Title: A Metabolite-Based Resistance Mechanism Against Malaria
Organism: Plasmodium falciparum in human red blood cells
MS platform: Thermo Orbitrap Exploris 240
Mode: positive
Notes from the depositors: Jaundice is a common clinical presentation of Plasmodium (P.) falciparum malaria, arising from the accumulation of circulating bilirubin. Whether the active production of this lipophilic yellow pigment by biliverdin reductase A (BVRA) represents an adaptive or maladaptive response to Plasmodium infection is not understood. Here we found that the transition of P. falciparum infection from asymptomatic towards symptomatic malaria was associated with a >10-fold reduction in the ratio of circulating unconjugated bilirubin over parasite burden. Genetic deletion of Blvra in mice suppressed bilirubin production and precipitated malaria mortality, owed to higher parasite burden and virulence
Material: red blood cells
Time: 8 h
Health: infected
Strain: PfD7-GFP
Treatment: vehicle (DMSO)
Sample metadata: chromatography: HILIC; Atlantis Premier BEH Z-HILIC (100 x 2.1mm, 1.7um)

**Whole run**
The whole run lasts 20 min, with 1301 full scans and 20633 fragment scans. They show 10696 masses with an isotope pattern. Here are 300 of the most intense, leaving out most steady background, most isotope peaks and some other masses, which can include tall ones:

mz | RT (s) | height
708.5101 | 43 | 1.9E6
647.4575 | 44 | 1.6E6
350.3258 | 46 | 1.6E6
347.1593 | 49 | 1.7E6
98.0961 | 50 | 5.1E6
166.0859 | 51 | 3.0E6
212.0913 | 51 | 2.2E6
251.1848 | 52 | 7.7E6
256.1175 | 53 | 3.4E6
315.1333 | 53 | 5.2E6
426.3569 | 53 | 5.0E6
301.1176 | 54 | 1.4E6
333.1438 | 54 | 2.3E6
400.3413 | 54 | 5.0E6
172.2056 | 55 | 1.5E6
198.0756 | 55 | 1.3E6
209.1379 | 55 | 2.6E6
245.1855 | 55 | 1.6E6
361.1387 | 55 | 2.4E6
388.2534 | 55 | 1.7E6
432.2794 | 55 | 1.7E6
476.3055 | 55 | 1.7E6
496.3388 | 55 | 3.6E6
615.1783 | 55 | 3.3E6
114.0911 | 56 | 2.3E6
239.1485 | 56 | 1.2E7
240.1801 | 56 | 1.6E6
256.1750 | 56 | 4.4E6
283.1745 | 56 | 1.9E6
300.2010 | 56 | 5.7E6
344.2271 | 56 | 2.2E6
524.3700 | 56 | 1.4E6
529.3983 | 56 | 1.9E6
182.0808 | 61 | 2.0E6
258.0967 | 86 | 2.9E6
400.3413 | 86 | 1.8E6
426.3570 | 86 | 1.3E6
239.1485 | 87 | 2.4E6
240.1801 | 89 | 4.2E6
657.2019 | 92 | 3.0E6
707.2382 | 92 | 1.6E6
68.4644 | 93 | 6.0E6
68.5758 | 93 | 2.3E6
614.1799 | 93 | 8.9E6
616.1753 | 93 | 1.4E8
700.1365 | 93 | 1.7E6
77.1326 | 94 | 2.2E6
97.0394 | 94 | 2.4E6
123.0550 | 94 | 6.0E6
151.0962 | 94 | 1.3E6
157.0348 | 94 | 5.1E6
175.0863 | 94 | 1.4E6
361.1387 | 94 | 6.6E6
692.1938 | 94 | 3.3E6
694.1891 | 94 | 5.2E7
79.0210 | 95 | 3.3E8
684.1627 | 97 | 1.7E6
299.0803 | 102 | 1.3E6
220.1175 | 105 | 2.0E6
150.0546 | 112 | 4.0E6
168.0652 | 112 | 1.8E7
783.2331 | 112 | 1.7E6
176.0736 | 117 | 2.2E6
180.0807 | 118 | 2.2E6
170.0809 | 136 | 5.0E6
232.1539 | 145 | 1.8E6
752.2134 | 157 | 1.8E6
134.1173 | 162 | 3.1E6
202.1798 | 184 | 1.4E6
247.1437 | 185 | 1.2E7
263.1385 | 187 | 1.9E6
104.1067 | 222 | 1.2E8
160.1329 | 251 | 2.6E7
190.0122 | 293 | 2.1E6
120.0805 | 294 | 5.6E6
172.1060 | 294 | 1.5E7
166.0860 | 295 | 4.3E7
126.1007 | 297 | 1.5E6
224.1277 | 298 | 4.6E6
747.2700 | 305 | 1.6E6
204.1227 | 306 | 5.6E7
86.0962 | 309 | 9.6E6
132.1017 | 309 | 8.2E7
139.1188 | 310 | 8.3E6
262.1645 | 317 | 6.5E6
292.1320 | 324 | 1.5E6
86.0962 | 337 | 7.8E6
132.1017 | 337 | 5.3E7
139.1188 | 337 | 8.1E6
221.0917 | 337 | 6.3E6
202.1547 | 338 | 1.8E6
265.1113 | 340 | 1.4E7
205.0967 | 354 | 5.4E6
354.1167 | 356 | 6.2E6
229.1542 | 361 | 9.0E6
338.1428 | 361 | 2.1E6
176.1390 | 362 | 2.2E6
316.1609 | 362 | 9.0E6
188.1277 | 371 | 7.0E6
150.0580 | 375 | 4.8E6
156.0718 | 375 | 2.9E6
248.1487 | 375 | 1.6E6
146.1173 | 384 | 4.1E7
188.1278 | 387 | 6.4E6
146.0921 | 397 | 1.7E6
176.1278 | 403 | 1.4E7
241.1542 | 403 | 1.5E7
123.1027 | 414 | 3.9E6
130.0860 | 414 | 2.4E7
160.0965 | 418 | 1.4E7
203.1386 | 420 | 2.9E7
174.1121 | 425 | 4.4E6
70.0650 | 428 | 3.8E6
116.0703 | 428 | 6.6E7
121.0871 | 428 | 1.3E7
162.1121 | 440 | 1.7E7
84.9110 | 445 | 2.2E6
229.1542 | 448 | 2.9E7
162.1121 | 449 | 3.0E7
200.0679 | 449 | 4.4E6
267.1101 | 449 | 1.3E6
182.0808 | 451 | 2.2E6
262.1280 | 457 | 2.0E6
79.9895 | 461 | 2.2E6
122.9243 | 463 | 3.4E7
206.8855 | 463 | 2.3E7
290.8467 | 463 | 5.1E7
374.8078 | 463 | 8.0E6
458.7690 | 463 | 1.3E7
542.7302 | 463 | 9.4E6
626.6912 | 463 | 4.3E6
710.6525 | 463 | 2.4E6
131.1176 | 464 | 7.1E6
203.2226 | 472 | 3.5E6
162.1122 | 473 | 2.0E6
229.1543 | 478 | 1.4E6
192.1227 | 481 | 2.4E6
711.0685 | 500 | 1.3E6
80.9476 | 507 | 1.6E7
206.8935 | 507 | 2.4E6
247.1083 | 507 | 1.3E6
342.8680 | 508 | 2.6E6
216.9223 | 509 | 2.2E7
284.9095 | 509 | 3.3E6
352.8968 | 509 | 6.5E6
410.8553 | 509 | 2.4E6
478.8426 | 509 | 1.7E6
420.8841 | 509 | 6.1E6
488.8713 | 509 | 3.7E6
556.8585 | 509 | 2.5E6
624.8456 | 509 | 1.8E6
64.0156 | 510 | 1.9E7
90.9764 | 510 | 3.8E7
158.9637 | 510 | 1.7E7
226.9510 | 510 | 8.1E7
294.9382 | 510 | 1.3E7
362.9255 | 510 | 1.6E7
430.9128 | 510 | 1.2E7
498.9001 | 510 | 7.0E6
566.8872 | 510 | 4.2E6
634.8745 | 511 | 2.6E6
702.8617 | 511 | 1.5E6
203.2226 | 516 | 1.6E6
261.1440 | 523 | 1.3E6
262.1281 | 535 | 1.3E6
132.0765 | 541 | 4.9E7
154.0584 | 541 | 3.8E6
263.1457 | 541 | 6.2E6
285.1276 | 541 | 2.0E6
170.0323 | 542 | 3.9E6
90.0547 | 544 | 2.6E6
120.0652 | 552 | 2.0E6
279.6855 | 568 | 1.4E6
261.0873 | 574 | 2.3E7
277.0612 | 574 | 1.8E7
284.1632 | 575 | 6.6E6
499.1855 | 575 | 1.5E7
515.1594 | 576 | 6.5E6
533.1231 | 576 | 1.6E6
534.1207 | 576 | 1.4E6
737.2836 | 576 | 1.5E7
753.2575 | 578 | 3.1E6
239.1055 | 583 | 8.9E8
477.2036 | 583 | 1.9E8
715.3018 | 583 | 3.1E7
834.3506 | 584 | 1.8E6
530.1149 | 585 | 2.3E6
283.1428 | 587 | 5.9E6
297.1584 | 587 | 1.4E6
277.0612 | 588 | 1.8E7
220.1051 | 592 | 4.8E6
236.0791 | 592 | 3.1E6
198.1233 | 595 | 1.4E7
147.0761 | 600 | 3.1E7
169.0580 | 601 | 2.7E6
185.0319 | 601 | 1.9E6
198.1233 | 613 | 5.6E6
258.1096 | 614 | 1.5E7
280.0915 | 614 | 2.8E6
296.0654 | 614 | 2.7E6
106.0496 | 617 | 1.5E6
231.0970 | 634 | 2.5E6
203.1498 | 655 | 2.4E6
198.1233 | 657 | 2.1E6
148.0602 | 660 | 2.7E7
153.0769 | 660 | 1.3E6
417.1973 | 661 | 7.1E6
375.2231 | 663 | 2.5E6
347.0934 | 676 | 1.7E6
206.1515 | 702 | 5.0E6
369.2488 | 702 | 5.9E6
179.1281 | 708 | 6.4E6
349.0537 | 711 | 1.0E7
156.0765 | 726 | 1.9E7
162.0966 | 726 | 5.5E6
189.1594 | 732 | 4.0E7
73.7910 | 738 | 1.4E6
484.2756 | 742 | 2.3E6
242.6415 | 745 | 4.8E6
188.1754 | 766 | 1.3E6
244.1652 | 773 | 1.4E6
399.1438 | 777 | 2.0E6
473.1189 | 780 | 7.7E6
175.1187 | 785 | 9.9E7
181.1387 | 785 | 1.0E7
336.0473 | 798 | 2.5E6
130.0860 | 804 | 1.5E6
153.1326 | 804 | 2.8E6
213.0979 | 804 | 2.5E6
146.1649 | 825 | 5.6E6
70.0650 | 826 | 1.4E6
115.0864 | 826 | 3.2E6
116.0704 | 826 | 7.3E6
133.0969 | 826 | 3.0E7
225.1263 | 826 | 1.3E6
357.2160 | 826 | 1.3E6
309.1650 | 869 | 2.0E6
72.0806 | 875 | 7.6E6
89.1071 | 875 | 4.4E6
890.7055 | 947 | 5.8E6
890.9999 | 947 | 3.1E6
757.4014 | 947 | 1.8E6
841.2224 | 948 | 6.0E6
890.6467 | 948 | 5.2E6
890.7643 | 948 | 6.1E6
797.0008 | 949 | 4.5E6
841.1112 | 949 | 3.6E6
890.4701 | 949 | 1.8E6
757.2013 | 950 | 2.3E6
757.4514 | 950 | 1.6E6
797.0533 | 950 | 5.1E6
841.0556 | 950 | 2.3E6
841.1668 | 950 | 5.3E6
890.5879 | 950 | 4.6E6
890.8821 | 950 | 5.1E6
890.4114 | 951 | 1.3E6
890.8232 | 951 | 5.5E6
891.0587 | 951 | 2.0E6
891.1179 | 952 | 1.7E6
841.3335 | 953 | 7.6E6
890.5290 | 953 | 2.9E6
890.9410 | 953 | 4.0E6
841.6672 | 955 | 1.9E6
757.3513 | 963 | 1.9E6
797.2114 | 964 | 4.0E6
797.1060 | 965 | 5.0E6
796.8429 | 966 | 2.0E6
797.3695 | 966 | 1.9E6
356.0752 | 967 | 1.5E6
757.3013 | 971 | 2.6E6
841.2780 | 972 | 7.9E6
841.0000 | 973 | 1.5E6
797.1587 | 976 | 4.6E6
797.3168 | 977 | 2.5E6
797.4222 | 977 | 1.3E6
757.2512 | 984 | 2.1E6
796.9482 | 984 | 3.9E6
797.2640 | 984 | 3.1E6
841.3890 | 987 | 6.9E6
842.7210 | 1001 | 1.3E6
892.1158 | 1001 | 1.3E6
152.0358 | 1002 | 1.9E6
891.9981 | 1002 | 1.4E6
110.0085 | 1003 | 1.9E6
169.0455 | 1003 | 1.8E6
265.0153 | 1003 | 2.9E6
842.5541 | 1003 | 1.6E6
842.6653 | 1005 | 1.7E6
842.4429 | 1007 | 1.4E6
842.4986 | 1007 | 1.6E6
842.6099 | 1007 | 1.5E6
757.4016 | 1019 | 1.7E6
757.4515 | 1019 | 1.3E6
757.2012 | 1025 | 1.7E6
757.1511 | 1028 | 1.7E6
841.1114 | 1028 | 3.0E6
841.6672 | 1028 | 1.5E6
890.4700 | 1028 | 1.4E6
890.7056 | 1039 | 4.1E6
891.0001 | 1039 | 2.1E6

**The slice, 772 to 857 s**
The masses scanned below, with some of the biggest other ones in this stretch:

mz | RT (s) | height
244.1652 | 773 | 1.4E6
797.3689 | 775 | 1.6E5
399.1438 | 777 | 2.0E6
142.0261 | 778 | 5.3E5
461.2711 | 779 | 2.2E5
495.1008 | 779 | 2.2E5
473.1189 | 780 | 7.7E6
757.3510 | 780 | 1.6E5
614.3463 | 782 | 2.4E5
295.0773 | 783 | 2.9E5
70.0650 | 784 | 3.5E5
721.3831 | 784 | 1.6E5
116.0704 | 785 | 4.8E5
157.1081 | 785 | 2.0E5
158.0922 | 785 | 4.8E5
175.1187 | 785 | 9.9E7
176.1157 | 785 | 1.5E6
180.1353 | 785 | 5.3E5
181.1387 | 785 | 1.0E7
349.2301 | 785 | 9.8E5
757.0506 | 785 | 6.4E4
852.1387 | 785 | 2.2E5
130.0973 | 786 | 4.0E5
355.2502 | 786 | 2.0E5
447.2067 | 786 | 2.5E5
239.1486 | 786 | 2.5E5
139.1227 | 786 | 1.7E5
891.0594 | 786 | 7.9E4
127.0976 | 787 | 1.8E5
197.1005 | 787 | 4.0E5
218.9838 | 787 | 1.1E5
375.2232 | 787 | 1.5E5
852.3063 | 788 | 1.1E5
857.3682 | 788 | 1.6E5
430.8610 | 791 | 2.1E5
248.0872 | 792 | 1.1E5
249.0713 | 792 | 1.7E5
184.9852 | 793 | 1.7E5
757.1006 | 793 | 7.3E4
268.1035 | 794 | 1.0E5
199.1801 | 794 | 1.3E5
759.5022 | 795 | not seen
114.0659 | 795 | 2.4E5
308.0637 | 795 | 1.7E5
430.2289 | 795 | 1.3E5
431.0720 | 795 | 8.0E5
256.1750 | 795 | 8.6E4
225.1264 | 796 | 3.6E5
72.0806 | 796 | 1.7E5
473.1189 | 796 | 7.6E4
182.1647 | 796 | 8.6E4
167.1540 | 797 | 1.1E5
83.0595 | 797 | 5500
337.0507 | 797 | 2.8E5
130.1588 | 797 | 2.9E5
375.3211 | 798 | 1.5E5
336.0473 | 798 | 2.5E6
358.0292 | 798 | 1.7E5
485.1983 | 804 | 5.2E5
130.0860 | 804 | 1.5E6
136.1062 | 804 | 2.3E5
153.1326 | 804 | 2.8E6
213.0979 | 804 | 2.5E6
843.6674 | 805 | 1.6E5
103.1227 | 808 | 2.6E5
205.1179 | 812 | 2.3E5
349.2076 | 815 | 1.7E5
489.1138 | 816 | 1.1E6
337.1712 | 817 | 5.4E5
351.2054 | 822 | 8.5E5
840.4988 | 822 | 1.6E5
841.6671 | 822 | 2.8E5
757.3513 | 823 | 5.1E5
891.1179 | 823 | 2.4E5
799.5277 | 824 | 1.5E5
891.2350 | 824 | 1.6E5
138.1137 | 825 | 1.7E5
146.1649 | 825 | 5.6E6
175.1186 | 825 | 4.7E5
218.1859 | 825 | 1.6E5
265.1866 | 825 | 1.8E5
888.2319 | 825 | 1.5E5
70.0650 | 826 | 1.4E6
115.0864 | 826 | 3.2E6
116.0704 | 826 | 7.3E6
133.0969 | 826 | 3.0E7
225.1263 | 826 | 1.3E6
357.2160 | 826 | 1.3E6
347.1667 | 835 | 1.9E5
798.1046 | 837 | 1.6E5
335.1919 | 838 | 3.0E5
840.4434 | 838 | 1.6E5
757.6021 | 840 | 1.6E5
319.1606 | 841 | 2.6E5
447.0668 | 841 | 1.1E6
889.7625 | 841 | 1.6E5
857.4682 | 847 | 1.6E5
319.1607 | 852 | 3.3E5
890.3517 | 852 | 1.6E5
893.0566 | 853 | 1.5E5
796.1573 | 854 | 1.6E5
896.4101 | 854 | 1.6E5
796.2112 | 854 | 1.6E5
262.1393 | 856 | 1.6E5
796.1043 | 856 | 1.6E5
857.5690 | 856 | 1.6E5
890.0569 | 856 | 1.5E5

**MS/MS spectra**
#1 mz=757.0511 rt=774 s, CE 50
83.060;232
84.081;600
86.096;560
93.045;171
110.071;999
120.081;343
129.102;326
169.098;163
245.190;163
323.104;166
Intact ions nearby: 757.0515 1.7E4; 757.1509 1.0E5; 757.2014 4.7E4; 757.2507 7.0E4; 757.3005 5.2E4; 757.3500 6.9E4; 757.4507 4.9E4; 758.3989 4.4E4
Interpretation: Small ions: 129.102 C6H13N2O+, 120.081 C8H10N+, 110.071 C5H8N3+, 93.045 C5H5N2+, 86.096 C5H12N+, 84.081 C5H10N+, 83.060 C4H7N2+. Often a marker: 120.081 (phenylalanine immonium), 110.071 (histidine immonium), 86.096 (leucine or isoleucine immonium); isomers are possible. Formula: undetermined. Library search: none. The spectrum may be mixed.

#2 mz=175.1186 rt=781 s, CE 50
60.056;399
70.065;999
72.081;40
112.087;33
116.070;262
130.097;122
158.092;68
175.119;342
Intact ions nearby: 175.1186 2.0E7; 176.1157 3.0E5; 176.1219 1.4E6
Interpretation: C6H14N4O2, seen as [M+H]+. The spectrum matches Arginine, N=C(N)NCCCC(N)C(=O)O (MSI level 2). Class: Organic acids and derivatives / Carboxylic acids and derivatives.
Annotated peaks: 175.119 C6H15N4O2+ precursor; 158.092 C6H12N3O2+ loss of NH3; 130.097 C5H12N3O+ loss of CH3NO; 116.070 C5H10NO2+ loss of CH5N3; 112.087 C5H10N3+ loss of CH5NO2; 72.081 C4H10N+; 70.065 C4H8N+

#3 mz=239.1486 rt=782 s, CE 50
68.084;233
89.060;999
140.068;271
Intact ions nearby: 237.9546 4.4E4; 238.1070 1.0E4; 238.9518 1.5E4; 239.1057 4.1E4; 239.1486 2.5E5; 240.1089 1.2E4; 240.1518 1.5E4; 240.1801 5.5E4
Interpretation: [M+H]+ of C10H22O6; best candidate, uncertain: pentaethylene glycol, OCCOCCOCCOCCOCCO.
Ranked candidates for C10H22O6 [M+H]+: pentaethylene glycol, OCCOCCOCCOCCOCCO 0.52; not listed 0.48
Annotated peaks: 89.060 C4H9O2+

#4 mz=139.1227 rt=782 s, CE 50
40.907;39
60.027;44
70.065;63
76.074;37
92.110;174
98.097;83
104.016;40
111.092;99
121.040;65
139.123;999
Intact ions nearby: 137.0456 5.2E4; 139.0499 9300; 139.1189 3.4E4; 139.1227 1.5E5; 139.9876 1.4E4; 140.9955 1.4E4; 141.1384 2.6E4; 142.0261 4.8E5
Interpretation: Ion formula C8H15N2+; adduct and structure open.

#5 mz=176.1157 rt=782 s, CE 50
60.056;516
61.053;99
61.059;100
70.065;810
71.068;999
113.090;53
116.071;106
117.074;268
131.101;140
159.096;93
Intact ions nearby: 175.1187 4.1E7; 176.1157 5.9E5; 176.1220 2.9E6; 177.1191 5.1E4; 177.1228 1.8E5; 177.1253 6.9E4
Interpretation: Small ions: 116.071 C5H10NO2+, 70.065 C4H8N+. Often a marker: 70.065 (proline immonium); isomers are possible. Formula: undetermined. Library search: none. The spectrum may be mixed.

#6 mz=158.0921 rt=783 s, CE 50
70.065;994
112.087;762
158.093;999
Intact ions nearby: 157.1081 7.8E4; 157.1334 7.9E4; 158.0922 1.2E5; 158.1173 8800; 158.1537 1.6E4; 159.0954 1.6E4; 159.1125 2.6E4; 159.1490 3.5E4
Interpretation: Comes out with scan 2, and together they fit one molecule, C6H14N4O2, as [M+H]+ there and [M+H-NH3]+ here. The ion is then C6H12N3O2+.
Annotated peaks: 158.093 C6H12N3O2+ precursor; 112.087 C5H10N3+ loss of CH2O2; 70.065 C4H8N+ loss of C2H4N2O2

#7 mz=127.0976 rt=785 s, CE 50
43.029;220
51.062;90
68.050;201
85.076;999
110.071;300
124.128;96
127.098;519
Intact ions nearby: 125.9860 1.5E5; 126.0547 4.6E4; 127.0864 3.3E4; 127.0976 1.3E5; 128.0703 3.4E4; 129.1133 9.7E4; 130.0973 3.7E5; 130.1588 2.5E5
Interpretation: Ion C5H11N4+, likely [M+H]+ of C5H10N4; structure open. Class: Organonitrogen compounds.
Ranked candidates for C5H10N4 [M+H]+: 2-(3-cyanopropyl)guanidine, N#CCCCN=C(N)N 0.50; CC1CC=NN1C(=N)N (in silico) 0.03; not listed 0.47
Annotated peaks: 127.098 C5H11N4+ precursor; 110.071 C5H8N3+ loss of NH3; 85.076 C4H9N2+ loss of CH2N2; 68.050 C4H6N+ loss of CH5N3

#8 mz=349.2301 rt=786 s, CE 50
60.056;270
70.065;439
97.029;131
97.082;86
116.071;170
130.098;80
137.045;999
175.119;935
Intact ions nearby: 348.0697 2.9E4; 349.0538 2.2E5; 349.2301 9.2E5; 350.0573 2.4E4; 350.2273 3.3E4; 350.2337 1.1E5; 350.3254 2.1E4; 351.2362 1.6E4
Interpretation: Elutes with scan 2, and together they fit one molecule, C6H14N4O2, as [M+H]+ there and [2M+H]+ here. The ion is then C12H29N8O4+.
Annotated peaks: 175.119 C6H15N4O2+; 137.045 C5H5N4O+; 130.098 C5H12N3O+; 116.071 C5H10NO2+; 97.029 C5H5O2+; 70.065 C4H8N+

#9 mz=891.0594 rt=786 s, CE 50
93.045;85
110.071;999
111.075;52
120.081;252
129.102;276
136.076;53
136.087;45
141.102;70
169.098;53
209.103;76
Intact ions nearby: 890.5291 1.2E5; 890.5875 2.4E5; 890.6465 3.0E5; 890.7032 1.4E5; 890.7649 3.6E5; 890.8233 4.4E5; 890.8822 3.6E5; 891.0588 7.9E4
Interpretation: Small ions: 141.102 C7H13N2O+, 136.076 C8H10NO+, 129.102 C6H13N2O+, 120.081 C8H10N+, 110.071 C5H8N3+, 93.045 C5H5N2+. Often a marker: 120.081 (phenylalanine immonium), 110.071 (histidine immonium); isomers are possible. Formula: undetermined. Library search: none. The spectrum may be mixed.

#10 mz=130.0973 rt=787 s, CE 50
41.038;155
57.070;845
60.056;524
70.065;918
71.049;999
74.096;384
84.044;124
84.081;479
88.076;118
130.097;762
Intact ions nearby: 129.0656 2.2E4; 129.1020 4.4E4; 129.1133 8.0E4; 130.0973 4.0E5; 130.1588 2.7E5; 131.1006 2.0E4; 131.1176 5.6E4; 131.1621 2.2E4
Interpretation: Appears at about the same time as scan 2, whose fragments include this mass, so it may be a piece formed before the scan. From this scan alone: Ion formula C5H12N3O+; adduct and structure open. May be an in-source fragment.
Annotated peaks: 130.097 C5H12N3O+ precursor; 88.076 C4H10NO+ loss of CH2N2; 84.044 C4H6NO+ loss of CH6N2; 74.096 C4H12N+ loss of CN2O; 71.049 C4H7O+ loss of CH5N3; 70.065 C4H8N+ loss of CH4N2O; 57.070 C4H9+ loss of CH3N3O; 41.038 C3H5+ loss of C2H7N3O

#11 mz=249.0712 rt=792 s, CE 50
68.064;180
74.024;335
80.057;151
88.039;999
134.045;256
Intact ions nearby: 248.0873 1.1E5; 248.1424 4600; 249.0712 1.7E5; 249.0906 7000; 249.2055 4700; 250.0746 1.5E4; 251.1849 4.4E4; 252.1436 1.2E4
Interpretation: Ion formula C8H13N2O7+; adduct and structure open. Class: Carboxylic acids and derivatives.
Ranked candidates for C8H12N2O7 [M+H]+: Aspartyl-Aspartate, NC(CC(=O)O)C(=O)NC(CC(=O)O)C(=O)O 0.11; 2-((S)-3-Amino-3-carboxypropanamido)succinic acid, NC(CC(=O)NC(CC(=O)O)C(=O)O)C(=O)O 0.04; not listed 0.85
Annotated peaks: 134.045 C4H8NO4+; 88.039 C3H6NO2+; 74.024 C2H4NO2+

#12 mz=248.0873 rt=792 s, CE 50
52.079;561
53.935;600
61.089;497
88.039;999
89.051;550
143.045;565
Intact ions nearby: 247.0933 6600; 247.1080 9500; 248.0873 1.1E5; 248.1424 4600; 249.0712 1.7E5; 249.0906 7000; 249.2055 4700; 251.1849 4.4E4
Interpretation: Best ion formula, uncertain: C8H14N3O6+. Much of the strong signal is not assigned to this ion.

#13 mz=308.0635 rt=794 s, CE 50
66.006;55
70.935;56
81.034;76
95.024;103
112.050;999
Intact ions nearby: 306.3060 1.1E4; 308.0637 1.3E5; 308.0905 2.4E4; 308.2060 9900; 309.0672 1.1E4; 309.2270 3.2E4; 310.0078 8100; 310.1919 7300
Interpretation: Ion C9H15N3O7P+, likely [M+H]+ of C9H14N3O7P; structure open.
Ranked candidates for C9H14N3O7P [M+H]+: 2'-deoxycytidine 5'-monophosphate, Nc1ccn(C2CC(O)C(COP(=O)(O)O)O2)c(=O)n1 0.21; not listed 0.79
Annotated peaks: 112.050 C4H6N3O+; 95.024 C4H3N2O+; 81.034 C5H5O+

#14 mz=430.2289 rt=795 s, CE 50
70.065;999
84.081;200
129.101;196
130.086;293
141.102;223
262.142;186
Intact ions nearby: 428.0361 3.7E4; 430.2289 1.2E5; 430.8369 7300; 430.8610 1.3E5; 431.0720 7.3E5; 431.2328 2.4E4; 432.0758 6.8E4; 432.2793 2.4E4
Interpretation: Ion C18H32N5O7+, likely [M+H]+ of C18H31N5O7; structure open. Class: Polypeptides.
Annotated peaks: 141.102 C7H13N2O+; 130.086 C6H12NO2+; 84.081 C5H10N+; 70.065 C4H8N+

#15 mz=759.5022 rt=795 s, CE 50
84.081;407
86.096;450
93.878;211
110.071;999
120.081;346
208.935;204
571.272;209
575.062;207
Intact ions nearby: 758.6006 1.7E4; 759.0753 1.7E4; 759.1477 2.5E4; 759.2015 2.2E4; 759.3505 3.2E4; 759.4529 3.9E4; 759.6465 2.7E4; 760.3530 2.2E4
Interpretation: Small ions: 120.081 C8H10N+, 110.071 C5H8N3+, 86.096 C5H12N+, 84.081 C5H10N+. Often a marker: 120.081 (phenylalanine immonium), 110.071 (histidine immonium), 86.096 (leucine or isoleucine immonium); isomers are possible. Formula: undetermined. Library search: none.

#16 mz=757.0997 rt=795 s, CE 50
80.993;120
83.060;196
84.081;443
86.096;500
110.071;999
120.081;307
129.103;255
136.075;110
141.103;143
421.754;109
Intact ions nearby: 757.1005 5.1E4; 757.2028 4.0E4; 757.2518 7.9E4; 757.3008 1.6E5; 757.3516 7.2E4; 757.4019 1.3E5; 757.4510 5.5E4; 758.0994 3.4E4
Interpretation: Small ions: 120.081 C8H10N+, 110.071 C5H8N3+, 86.096 C5H12N+, 84.081 C5H10N+, 83.060 C4H7N2+. Often a marker: 120.081 (phenylalanine immonium), 110.071 (histidine immonium), 86.096 (leucine or isoleucine immonium); isomers are possible. Formula: undetermined. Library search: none. The spectrum may be mixed.

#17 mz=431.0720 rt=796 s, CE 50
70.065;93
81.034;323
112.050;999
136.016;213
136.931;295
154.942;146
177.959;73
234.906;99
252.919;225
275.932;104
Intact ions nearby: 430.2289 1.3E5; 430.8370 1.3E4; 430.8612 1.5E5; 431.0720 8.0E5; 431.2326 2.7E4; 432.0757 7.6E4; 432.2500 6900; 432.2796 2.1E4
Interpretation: Best ion formula, uncertain: C11H21N4O10P2+.
Ranked candidates for C11H20N4O10P2 [M+H]+: NCCOP(=O)(O)OP(=O)(O)OCC1OC(n2ccc(N)nc2=O)CC1O 0.41; CMP-2-aminoethylphosphonate, NCCP(=O)(O)OP(=O)(O)OCC1OC(n2ccc(N)nc2=O)C(O)C1O 0.05; not listed 0.54
Annotated peaks: 136.016 C3H7NO3P+; 112.050 C4H6N3O+; 81.034 C5H5O+; 70.065 C4H8N+

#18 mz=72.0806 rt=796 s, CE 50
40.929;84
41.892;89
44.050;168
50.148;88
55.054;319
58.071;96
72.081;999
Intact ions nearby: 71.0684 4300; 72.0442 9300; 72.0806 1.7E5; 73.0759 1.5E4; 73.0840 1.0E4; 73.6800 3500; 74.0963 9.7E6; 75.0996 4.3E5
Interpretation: Ion C4H10N+, likely [M+H]+ of C4H9N; structure open.
Ranked candidates for C4H9N [M+H]+: Pyrrolidine, C1CCNC1 0.18; not listed 0.82
Annotated peaks: 72.081 C4H10N+ precursor; 55.054 C4H7+ loss of NH3; 44.050 C2H6N+ loss of C2H4

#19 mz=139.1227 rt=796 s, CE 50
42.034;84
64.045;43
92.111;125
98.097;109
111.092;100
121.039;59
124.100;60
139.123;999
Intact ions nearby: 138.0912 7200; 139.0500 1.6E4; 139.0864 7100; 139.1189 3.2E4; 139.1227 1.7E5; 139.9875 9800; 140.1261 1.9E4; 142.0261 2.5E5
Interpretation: Ion formula C8H15N2+; adduct and structure open.
Annotated peaks: 139.123 C8H15N2+ precursor; 111.092 C6H11N2+ loss of C2H4; 98.097 C6H12N+ loss of C2H3N; 42.034 C2H4N+ loss of C6H11N

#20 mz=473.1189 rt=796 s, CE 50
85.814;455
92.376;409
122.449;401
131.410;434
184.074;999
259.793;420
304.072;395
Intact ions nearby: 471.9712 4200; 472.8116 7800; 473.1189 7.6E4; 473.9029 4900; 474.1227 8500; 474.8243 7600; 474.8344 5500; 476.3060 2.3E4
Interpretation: Ion formula C14H27N4O10P2+; adduct and structure open. This scan alone may not settle the call. Much of the strong signal is not assigned to this ion.

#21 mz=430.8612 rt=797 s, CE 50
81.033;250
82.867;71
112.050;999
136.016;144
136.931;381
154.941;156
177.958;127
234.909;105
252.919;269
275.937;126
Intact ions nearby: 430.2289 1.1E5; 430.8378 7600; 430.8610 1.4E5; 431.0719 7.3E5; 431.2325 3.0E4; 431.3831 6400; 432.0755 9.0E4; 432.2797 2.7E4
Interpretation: Reads as inorganic or metal-containing ion. The spectrum may be mixed.

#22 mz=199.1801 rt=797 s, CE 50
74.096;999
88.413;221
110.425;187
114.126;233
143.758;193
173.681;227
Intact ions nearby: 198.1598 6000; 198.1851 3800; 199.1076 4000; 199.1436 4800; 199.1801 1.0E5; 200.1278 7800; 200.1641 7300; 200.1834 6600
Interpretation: Ion formula C11H23N2O+; adduct and structure open. This scan alone may not settle the call. Much of the strong signal is not assigned to this ion.

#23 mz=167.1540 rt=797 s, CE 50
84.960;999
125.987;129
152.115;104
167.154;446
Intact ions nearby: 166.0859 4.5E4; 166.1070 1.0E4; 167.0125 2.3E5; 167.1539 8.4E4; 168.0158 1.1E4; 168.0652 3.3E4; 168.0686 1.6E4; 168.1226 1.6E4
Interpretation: Best ion formula, uncertain: C10H19N2+. Much of the strong signal is not assigned to this ion. The spectrum may be mixed.

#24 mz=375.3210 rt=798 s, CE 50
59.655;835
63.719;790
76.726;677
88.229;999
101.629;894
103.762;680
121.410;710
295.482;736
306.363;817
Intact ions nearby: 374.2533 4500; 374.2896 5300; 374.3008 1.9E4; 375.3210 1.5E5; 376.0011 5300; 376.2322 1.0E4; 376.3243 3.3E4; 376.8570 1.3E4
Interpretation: Best ion formula, uncertain: C20H43N2O4+. This scan alone may not settle the call. Much of the strong signal is not assigned to this ion.

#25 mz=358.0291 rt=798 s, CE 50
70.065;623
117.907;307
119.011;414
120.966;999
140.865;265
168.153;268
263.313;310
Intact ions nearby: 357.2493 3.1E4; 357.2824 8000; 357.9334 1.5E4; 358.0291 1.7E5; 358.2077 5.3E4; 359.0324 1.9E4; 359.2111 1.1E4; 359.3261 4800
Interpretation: Best ion formula, uncertain: C11H14NNaO9P+. This scan alone may not settle the call. Much of the strong signal is not assigned to this ion.

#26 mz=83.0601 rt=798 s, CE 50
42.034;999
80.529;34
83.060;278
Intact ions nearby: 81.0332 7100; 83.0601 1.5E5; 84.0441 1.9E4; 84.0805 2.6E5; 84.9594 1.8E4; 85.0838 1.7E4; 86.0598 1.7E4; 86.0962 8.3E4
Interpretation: Ion formula C4H7N2+; adduct and structure open. This scan alone may not settle the call.
Annotated peaks: 83.060 C4H7N2+ precursor; 42.034 C2H4N+ loss of C2H3N

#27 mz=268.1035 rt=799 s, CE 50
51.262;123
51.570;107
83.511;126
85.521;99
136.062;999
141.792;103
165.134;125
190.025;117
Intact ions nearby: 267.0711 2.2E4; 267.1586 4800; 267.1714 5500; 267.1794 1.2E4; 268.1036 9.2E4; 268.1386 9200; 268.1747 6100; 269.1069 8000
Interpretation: Ion formula C10H14N5O4+; adduct and structure open.
Ranked candidates for C10H13N5O4 [M+H]+: 2-(hydroxymethyl)-5-(2-imino-1H-purin-9-yl)oxolane-3,4-diol, N=c1nc2c(c[nH]1)ncn2C1OC(CO)C(O)C1O 0.16; Adenosine, Nc1ncnc2c1ncn2C1OC(CO)C(O)C1O 0.05; 2-(6-aminopurin-9-yl)oxane-3,4,5-triol, Nc1ncnc2c1ncn2C1OCC(O)C(O)C1O 0.05; not listed 0.74
Annotated peaks: 136.062 C5H6N5+

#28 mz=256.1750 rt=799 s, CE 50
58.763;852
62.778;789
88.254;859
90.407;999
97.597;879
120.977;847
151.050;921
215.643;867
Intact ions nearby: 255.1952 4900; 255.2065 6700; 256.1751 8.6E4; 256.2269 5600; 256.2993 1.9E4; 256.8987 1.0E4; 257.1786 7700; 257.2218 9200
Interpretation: Best ion formula, uncertain: C10H26NO6+. Another ion of the same compound would help confirm this. Much of the strong signal is not assigned to this ion.

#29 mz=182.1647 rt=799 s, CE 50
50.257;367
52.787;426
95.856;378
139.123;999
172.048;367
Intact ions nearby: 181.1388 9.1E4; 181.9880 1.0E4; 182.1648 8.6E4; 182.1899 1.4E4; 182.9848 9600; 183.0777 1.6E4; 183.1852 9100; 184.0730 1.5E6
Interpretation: Ion C10H20N3+, likely [M+H]+ of C10H19N3; structure open. Much of the strong signal is not assigned to this ion.

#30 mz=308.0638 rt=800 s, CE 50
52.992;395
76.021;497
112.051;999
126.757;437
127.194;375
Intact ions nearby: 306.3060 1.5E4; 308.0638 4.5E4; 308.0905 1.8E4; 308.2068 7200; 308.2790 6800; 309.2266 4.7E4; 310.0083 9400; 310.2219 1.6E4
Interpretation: Tentatively 2'-deoxycytidine 5'-monophosphate, Nc1ccn(C2CC(O)C(COP(=O)(O)O)O2)c(=O)n1 or a related isomer (C9H14N3O7P, [M+H]+). Much of the strong signal is not assigned to this ion.

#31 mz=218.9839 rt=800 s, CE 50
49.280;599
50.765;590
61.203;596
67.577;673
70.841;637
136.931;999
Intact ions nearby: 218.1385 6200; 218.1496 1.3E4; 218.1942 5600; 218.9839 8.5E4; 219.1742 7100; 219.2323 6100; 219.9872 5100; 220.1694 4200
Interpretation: Reads as inorganic or metal-containing ion. This scan alone may not settle the call.

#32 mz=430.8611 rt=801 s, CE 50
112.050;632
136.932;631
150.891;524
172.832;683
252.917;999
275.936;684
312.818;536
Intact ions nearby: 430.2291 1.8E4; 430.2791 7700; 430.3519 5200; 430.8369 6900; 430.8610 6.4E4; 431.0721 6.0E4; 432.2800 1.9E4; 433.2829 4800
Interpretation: Reads as inorganic or metal-containing ion. The spectrum may be mixed.

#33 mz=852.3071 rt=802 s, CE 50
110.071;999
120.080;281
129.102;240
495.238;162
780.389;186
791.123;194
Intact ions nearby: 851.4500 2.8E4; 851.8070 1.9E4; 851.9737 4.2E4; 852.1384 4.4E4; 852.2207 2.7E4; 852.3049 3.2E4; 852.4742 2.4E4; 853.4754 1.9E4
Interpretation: Small ions: 129.102 C6H13N2O+, 120.080 C8H10N+, 110.071 C5H8N3+. Often a marker: 120.080 (phenylalanine immonium), 110.071 (histidine immonium); isomers are possible. Formula: undetermined. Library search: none. The spectrum may be mixed.

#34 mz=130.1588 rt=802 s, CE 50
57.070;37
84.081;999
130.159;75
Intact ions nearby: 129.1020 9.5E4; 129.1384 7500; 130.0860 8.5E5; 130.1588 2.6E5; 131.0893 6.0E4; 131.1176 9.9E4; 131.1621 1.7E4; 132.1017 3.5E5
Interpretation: Best ion formula, uncertain: C8H20N+. Much of the strong signal is not assigned to this ion. The spectrum may be mixed.

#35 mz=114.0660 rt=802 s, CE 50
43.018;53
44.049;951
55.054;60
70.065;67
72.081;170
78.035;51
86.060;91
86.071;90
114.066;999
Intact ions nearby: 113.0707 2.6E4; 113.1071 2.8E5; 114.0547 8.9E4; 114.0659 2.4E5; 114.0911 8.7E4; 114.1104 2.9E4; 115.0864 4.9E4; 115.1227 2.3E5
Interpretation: [M+H]+ of C4H7N3O, probably Creatinine, CN1CC(=O)NC1=N. Class: Carboxylic acids and derivatives.
Ranked candidates for C4H7N3O [M+H]+: Creatinine, CN1CC(=O)NC1=N 0.87; not listed 0.13
Annotated peaks: 114.066 C4H8N3O+ precursor; 86.071 C3H8N3+ loss of CO; 44.049 C2H6N+ loss of C2H2N2O; 43.018 C2H3O+ loss of C2H5N3

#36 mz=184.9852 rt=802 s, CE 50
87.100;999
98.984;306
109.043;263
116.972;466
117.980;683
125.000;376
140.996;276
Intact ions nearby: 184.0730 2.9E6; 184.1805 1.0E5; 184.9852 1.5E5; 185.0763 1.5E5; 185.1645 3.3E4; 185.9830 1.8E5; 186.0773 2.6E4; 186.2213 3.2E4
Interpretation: Reads as inorganic or metal-containing ion. This scan alone may not settle the call. The spectrum may be mixed.

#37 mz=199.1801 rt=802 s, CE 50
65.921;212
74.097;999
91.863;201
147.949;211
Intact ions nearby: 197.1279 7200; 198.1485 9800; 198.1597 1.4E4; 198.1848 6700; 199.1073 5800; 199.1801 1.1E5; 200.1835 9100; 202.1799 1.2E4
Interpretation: Ion C11H23N2O+, likely [M+H]+ of C11H22N2O; structure open.
Annotated peaks: 74.097 C4H12N+

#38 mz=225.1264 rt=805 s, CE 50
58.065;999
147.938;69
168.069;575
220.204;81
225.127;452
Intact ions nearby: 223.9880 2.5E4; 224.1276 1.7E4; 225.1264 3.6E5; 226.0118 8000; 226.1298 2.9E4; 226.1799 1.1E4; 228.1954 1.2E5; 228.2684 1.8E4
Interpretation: Ion C8H21N2O3S+, likely [M+H]+ of C8H20N2O3S; structure open.
Annotated peaks: 225.127 C8H21N2O3S+ precursor; 168.069 C5H14NO3S+ loss of C3H7N; 58.065 C3H8N+

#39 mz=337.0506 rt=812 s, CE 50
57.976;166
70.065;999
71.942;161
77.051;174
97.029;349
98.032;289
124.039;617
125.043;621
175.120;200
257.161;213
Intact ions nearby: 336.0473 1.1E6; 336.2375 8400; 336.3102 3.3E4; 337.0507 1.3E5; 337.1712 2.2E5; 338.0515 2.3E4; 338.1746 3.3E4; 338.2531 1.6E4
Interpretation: [M+H]+ of C11H14NO9P, probably nicotinate mononucleotide, O=C([O-])c1ccc[n+](C2OC(COP(=O)(O)O)C(O)C2O)c1. The selected precursor is its M+1 isotope peak. The spectrum may be mixed.

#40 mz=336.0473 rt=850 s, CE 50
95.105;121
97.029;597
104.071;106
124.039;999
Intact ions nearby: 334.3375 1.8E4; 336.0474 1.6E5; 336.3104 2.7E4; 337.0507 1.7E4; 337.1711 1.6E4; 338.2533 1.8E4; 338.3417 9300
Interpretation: C11H14NO9P, seen as [M+H]+; assigned to nicotinate mononucleotide, O=C([O-])c1ccc[n+](C2OC(COP(=O)(O)O)C(O)C2O)c1.
Ranked candidates for C11H14NO9P [M+H]+: nicotinate mononucleotide, O=C([O-])c1ccc[n+](C2OC(COP(=O)(O)O)C(O)C2O)c1 0.96; not listed 0.04
Annotated peaks: 124.039 C6H6NO2+; 104.071 C4H10NO2+; 97.029 C5H5O2+

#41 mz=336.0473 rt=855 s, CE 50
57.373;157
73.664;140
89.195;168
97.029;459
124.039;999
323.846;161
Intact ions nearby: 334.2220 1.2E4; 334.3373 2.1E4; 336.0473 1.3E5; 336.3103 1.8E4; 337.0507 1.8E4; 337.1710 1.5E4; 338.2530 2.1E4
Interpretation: C11H14NO9P, seen as [M+H]+; assigned to nicotinate mononucleotide, O=C([O-])c1ccc[n+](C2OC(COP(=O)(O)O)C(O)C2O)c1.
Ranked candidates for C11H14NO9P [M+H]+: nicotinate mononucleotide, O=C([O-])c1ccc[n+](C2OC(COP(=O)(O)O)C(O)C2O)c1 0.92; not listed 0.08
Annotated peaks: 124.039 C6H6NO2+; 97.029 C5H5O2+

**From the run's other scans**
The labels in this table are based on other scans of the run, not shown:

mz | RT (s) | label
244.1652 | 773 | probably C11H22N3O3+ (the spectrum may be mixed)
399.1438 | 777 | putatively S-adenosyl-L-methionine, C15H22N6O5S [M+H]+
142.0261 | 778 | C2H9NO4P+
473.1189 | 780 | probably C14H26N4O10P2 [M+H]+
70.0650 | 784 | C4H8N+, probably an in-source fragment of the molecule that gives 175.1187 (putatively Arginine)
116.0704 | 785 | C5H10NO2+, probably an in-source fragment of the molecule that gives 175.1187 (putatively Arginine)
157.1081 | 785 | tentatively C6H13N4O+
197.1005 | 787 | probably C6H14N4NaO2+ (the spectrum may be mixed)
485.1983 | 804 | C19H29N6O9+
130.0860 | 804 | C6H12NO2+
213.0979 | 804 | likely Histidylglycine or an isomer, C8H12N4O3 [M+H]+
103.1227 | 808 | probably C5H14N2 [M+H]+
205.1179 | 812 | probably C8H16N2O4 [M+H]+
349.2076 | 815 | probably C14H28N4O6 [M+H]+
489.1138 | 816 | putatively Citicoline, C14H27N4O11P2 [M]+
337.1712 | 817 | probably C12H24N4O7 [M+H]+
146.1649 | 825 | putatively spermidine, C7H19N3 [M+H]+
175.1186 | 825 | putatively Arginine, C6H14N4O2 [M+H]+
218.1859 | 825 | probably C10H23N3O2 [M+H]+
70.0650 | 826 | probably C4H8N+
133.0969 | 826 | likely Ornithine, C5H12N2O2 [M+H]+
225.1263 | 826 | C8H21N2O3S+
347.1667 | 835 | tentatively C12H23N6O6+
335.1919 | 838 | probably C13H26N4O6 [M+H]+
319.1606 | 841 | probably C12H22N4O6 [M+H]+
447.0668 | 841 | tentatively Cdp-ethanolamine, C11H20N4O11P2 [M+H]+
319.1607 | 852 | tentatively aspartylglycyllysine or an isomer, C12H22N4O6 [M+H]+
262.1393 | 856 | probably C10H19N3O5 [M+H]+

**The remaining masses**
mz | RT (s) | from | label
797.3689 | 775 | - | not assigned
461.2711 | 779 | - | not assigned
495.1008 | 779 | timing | probably [M+Na]+ of the molecule that gives 473.1189 (C14H26N4O10P2)
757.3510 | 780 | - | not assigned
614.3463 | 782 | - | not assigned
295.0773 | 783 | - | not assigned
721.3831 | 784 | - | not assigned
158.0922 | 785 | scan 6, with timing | probably [M+H-NH3]+ of the molecule that gives 175.1187 (putatively Arginine)
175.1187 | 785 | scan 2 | putatively Arginine, C6H14N4O2 [M+H]+
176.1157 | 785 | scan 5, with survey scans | probably an isotope peak of 175.1187
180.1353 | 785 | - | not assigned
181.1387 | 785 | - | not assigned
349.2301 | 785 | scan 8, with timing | probably [2M+H]+ of the molecule that gives 175.1187 (putatively Arginine)
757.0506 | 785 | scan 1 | not assigned
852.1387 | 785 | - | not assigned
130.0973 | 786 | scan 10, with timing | C5H12N3O+, probably an in-source fragment of the molecule that gives 175.1187 (putatively Arginine)
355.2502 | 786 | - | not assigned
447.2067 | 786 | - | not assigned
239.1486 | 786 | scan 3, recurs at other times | tentatively pentaethylene glycol, C10H22O6 [M+H]+, usually a lab contaminant (perhaps background, or a peak's tail)
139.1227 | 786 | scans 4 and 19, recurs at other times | probably C8H15N2+ (perhaps background, or a peak's tail)
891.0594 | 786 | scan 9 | not assigned
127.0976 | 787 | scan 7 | probably C5H10N4 [M+H]+
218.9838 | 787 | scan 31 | probably an inorganic or metal-containing ion
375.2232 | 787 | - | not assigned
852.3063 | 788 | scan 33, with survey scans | probably an isotope peak of 851.9713
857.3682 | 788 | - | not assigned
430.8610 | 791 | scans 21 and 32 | probably an inorganic or metal-containing ion
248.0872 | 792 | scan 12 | tentatively C8H14N3O6+ (the spectrum may be mixed)
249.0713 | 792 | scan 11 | C8H13N2O7+
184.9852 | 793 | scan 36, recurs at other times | probably an inorganic or metal-containing ion (perhaps background, or a peak's tail)
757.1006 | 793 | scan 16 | not assigned
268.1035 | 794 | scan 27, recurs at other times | C10H14N5O4+ (perhaps background, or a peak's tail)
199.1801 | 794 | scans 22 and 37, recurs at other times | probably C11H22N2O [M+H]+ (perhaps background, or a peak's tail)
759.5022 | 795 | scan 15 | not assigned
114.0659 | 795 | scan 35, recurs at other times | likely Creatinine, C4H7N3O [M+H]+ (perhaps background, or a peak's tail)
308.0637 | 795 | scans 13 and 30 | tentatively 2'-deoxycytidine 5'-monophosphate or an isomer, C9H14N3O7P [M+H]+ (the spectrum may be mixed)
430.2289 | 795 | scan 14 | probably C18H31N5O7 [M+H]+
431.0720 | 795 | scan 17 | tentatively C11H21N4O10P2+
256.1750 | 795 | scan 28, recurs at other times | tentatively C10H26NO6+ (the spectrum may be mixed) (perhaps background, or a peak's tail)
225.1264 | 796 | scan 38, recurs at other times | probably C8H20N2O3S [M+H]+ (perhaps background, or a peak's tail)
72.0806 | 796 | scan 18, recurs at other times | probably C4H9N [M+H]+ (perhaps background, or a peak's tail)
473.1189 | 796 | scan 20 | probably C14H27N4O10P2+ (the spectrum may be mixed)
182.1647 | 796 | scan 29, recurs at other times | probably C10H19N3 [M+H]+ (the spectrum may be mixed) (perhaps background, or a peak's tail)
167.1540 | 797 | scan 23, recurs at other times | tentatively C10H19N2+ (the spectrum may be mixed) (perhaps background, or a peak's tail)
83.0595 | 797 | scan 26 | probably C4H7N2+
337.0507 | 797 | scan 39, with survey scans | probably an isotope peak of 336.0473
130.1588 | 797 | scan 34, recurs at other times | tentatively C8H20N+ (the spectrum may be mixed) (perhaps background, or a peak's tail)
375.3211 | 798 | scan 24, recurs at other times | tentatively C20H43N2O4+ (the spectrum may be mixed) (perhaps background, or a peak's tail)
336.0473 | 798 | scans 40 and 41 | nicotinate mononucleotide, C11H14NO9P [M+H]+
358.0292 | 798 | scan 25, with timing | probably [M+Na]+ of the molecule that gives 336.0473 (nicotinate mononucleotide)
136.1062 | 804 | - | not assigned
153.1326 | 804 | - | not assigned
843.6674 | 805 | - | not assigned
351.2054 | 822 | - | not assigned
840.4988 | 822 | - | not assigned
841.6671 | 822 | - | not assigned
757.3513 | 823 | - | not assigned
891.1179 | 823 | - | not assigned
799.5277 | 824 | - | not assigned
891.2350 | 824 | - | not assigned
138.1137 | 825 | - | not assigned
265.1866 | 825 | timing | probably [2M+H]+ of the molecule that gives 133.0969 (likely Ornithine)
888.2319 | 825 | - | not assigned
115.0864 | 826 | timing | probably [M+H-H2O]+ of the molecule that gives 133.0969 (likely Ornithine)
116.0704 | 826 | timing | probably [M+H-NH3]+ of the molecule that gives 133.0969 (likely Ornithine)
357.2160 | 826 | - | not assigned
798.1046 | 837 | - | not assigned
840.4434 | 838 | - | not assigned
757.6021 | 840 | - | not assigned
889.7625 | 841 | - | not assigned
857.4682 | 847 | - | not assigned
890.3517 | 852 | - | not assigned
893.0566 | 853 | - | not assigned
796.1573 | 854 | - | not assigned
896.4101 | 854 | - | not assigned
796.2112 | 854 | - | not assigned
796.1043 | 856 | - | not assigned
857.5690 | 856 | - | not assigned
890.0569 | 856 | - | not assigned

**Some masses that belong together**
- At 780 s, 2 masses probably come from one molecule, C14H26N4O10P2: 473.1189 [M+H]+ and 495.1008 [M+Na]+.
- At 785 s, 6 masses probably come from one molecule, putatively Arginine (C6H14N4O2): 175.1187 [M+H]+, 349.2301 [2M+H]+, 158.0922 [M+H-NH3]+, 70.0650 fragment, 116.0704 fragment and 130.0973 fragment.
- At 798 s, 2 masses probably come from one molecule, nicotinate mononucleotide (C11H14NO9P): 336.0473 [M+H]+ and 358.0292 [M+Na]+.
- At 826 s, 4 masses probably come from one molecule, likely Ornithine (C5H12N2O2): 133.0969 [M+H]+, 115.0864 [M+H-H2O]+, 265.1866 [2M+H]+ and 116.0704 [M+H-NH3]+.